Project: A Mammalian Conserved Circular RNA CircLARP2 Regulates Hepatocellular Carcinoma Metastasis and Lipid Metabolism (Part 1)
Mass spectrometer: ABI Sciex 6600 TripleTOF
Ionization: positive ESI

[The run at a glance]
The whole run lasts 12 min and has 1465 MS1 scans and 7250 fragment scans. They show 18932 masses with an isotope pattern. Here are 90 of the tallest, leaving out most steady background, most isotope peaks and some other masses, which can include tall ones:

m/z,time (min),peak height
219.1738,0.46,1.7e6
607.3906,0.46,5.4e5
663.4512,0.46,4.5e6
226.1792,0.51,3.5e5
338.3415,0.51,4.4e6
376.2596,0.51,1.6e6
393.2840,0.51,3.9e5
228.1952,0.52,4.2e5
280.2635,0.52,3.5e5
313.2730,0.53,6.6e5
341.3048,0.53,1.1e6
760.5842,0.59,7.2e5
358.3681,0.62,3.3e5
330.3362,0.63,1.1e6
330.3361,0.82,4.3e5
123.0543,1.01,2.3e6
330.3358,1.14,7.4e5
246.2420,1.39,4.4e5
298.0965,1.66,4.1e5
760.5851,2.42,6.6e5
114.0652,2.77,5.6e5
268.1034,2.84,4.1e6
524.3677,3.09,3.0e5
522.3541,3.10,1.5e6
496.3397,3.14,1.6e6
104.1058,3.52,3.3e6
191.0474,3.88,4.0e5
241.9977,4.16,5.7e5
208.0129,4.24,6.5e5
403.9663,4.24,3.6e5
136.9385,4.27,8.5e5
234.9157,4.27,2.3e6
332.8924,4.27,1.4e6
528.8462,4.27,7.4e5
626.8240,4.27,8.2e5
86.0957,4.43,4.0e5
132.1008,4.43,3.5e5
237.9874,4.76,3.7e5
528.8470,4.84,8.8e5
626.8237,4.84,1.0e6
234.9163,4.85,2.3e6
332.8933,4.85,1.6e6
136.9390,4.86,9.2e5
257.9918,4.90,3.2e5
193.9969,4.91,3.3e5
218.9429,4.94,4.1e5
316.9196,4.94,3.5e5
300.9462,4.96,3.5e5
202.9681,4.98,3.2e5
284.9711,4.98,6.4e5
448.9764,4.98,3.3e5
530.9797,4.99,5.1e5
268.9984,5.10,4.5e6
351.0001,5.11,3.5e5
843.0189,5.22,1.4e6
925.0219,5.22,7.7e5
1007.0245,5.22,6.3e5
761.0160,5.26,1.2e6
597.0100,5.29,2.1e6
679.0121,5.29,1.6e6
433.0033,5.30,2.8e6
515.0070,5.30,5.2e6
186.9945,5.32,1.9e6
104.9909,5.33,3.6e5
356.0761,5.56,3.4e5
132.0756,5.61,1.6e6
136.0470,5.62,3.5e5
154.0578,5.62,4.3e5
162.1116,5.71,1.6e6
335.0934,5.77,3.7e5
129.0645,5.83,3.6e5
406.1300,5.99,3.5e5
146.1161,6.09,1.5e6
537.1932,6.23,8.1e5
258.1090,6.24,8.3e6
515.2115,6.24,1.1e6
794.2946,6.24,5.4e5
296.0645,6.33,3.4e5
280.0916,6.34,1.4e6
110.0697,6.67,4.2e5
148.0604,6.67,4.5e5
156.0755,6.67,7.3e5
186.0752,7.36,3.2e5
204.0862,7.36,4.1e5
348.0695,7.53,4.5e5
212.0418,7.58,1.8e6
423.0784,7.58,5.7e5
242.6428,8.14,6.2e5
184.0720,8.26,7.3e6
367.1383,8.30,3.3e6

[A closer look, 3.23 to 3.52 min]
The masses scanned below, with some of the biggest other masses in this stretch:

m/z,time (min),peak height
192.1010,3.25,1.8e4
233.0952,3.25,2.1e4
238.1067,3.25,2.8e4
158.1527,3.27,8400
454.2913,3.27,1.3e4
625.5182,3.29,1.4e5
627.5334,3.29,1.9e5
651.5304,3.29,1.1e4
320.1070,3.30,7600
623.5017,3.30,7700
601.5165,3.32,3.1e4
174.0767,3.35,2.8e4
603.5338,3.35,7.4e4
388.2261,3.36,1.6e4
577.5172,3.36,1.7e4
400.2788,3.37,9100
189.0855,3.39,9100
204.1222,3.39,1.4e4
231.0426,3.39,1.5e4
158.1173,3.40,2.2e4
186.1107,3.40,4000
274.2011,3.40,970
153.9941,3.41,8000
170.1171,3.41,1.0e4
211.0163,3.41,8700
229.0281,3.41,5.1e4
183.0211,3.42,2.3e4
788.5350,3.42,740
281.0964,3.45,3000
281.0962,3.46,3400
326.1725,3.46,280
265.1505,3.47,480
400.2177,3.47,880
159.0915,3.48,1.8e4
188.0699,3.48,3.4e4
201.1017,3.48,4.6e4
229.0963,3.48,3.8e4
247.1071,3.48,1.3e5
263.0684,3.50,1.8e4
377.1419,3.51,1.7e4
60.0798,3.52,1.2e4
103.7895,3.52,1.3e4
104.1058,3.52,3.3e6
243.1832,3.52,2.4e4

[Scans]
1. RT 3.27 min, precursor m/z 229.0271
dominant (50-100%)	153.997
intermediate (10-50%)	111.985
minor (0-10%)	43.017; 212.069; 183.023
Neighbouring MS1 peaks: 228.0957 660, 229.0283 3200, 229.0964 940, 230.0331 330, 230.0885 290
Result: Tentative composition C8H9N2O4S+. A better scan would help confirm this.

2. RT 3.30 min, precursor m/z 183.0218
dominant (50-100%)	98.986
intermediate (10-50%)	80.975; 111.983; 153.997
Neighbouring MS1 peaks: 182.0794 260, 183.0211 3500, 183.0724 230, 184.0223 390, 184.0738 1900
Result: Likely inorganic or metal-containing ion.

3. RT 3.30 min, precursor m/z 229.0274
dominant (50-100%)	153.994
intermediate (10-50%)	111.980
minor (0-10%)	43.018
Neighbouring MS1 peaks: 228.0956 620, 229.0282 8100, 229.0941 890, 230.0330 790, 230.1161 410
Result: Composition C8H9N2O4S+; not identified further. A better scan would help confirm this. Much of the strong signal is not assigned to this ion.

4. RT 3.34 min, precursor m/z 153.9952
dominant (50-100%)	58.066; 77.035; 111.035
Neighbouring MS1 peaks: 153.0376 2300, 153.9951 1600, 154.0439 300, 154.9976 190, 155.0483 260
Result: Tentative composition C6H4NO2S+. Possibly formed in the source. Much of the strong signal is not assigned to this ion.

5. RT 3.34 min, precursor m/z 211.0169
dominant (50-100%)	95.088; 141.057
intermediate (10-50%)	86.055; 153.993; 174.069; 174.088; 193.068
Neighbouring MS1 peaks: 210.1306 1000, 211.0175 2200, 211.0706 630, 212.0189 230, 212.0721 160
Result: Composition C8H7N2O3S+; not identified further. This ion alone may not settle the call. Much of the strong signal is not assigned to this ion.

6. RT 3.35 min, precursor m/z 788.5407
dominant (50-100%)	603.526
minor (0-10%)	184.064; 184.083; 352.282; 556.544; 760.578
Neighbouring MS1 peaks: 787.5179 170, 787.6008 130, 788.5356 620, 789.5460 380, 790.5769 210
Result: Composition C42H79NO10P+; not identified further. Likely class: Glycerophospholipids.
Assigned peaks: 556.544 C38H70NO+; 352.282 C21H38NO3+

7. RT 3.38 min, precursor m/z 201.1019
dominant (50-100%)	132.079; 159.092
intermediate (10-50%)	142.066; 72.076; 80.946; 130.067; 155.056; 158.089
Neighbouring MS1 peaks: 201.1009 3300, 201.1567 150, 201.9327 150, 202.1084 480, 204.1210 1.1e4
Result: Composition C12H13N2O+; not identified further. A better scan would help confirm this.
Assigned peaks: 159.092 C10H11N2+ (loss of C2H2O); 142.066 C10H8N+ (loss of C2H5NO); 132.079 C9H10N+ (loss of C3H3NO)

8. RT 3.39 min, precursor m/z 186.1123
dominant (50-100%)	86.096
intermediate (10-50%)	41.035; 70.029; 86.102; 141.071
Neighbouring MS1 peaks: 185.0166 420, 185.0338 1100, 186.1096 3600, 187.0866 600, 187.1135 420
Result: Tentative composition C9H16NO3+.
Assigned peaks: 86.096 C5H12N+; 70.029 C3H4NO+

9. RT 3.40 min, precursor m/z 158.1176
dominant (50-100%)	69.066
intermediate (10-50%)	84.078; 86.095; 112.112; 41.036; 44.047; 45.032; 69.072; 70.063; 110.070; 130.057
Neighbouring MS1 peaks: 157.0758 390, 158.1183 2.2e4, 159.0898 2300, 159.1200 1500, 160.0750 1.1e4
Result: Ion C8H16NO2+, likely [M+H]+ of C8H15NO2; structure open. Much of the strong signal is not assigned to this ion.

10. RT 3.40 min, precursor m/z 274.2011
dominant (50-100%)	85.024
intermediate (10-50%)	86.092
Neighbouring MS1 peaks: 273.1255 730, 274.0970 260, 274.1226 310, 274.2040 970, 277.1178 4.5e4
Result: Composition C14H28NO4+; not identified further. A better scan would help confirm this. Much of the strong signal is not assigned to this ion. The spectrum may be mixed.

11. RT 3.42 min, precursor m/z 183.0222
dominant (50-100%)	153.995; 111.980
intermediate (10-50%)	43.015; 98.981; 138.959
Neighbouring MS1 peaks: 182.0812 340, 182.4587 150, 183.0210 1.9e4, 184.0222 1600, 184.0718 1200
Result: Likely inorganic or metal-containing ion. A better scan would help confirm this.

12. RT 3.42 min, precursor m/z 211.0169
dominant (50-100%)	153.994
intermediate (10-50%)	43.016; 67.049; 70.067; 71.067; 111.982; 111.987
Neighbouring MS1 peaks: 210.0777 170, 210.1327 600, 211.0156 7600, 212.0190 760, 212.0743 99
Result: Composition C8H7N2O3S+; not identified further. This ion alone may not settle the call. Much of the strong signal is not assigned to this ion.

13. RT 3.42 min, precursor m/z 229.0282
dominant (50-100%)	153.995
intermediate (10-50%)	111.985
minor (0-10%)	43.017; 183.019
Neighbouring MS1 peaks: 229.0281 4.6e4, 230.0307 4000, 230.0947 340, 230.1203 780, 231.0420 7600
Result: Ion C8H9N2O4S+, likely [M+H]+ of C8H8N2O4S; structure open. Likely class: Carboxylic acids and derivatives.
Assigned peaks: 153.995 C6H4NO2S+ (loss of C2H5NO2); 111.985 C4H2NOS+; 43.017 C2H3O+

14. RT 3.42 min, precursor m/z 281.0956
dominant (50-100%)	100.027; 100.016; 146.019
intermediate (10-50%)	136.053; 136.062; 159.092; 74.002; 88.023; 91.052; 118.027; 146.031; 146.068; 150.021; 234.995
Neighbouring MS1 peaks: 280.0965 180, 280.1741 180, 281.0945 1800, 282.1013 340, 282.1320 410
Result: Ion C13H17N2O3S+, likely [M+H]+ of C13H16N2O3S; structure open. Likely class: Carboxylic acids and derivatives. A better scan would help confirm this.
Structure candidates for C13H16N2O3S [M+H]+, most likely first: O=C(Cc1ccccc1)NCC1NC(C(=O)O)CS1: 0.35; not listed: 0.65
Assigned peaks: 159.092 C10H11N2+; 150.021 C4H8NO3S+

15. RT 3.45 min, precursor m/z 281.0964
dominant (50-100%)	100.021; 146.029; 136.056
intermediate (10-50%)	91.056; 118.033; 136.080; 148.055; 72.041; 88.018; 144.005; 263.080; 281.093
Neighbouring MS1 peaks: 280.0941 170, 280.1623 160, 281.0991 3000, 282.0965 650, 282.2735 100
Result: Ion C13H17N2O3S+, likely [M+H]+ of C13H16N2O3S; structure open. Likely class: Carboxylic acids and derivatives.
Structure candidates for C13H16N2O3S [M+H]+, most likely first: O=C(Cc1ccccc1)NCC1NC(C(=O)O)CS1: 0.43; not listed: 0.57
Assigned peaks: 281.093 C13H17N2O3S+ precursor; 118.033 C4H8NOS+; 100.021 C4H6NS+; 91.056 C4H11S+

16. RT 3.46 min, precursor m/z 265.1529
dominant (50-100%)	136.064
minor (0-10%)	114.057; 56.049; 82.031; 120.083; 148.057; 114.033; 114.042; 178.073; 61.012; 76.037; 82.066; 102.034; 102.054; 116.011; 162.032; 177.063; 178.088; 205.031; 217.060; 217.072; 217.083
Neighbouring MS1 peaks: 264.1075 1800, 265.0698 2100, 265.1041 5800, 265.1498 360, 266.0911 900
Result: Tentative composition C14H21N2O3+. A better scan would help confirm this.
Assigned peaks: 56.049 C3H6N+

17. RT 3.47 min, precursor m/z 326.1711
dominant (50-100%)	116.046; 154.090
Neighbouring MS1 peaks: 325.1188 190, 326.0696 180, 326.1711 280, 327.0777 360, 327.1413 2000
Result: Tentative composition C15H29KNO4+. This ion alone may not settle the call. The spectrum may be mixed.

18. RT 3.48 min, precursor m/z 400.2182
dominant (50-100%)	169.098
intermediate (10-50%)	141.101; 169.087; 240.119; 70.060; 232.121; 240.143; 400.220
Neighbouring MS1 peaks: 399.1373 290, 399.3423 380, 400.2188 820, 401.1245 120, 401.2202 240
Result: Ion C17H30N5O6+, likely [M+H]+ of C17H29N5O6; structure open. Likely class: Polypeptides. A better scan would help confirm this.
Structure candidates for C17H29N5O6 [M+H]+, most likely first: CC(N)C(=O)N1CCCC1C(=O)NC(C)C(=O)NC(C)C(=O)NC(C)C(=O)O (in silico): 0.09; CC(NC(=O)C(C)NC(=O)C(C)NC(=O)C(C)NC(=O)C1CCCN1)C(=O)O: 0.04; not listed: 0.87
Assigned peaks: 400.220 C17H30N5O6+ precursor; 240.119 C7H18N3O6+; 169.098 C8H13N2O2+; 169.087 C9H13O3+; 141.101 C7H13N2O+

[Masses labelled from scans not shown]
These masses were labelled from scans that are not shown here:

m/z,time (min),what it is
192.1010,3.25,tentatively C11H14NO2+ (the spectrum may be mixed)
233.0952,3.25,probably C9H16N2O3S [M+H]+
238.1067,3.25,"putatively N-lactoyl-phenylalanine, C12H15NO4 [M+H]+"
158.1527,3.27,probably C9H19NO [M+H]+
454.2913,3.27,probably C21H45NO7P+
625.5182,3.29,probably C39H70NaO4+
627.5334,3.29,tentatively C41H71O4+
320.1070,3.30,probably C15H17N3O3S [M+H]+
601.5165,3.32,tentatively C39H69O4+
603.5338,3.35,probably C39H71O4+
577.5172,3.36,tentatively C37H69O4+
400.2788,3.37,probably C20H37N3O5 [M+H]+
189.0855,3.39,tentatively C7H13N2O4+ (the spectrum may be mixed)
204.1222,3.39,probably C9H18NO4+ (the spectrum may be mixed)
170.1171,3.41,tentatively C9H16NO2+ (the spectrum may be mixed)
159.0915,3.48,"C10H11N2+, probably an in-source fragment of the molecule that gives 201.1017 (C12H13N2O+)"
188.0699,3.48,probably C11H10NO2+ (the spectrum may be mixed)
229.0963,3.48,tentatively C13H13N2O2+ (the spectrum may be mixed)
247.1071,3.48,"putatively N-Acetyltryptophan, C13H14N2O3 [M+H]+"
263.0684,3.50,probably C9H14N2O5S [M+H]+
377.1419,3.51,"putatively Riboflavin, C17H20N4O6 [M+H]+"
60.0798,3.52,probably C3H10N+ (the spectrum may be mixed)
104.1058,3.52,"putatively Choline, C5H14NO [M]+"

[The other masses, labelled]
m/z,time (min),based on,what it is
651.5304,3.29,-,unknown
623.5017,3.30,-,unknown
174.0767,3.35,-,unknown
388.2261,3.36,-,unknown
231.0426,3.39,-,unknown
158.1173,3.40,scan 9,probably C8H15NO2 [M+H]+ (the spectrum may be mixed)
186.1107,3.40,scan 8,tentatively C9H16NO3+
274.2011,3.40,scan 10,probably C14H28NO4+ (the spectrum may be mixed)
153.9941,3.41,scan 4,tentatively C6H4NO2S+ (the spectrum may be mixed)
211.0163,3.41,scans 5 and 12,probably C8H7N2O3S+ (the spectrum may be mixed)
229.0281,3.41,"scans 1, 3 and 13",probably C8H8N2O4S [M+H]+
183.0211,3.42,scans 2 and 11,probably an inorganic or metal-containing ion
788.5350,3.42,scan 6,C42H79NO10P+
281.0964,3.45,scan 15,probably C13H16N2O3S [M+H]+
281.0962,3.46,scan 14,probably C13H16N2O3S [M+H]+
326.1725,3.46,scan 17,tentatively C15H29KNO4+ (the spectrum may be mixed)
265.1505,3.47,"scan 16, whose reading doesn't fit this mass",unknown
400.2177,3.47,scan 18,probably C17H29N5O6 [M+H]+
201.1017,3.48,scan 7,probably C12H13N2O+
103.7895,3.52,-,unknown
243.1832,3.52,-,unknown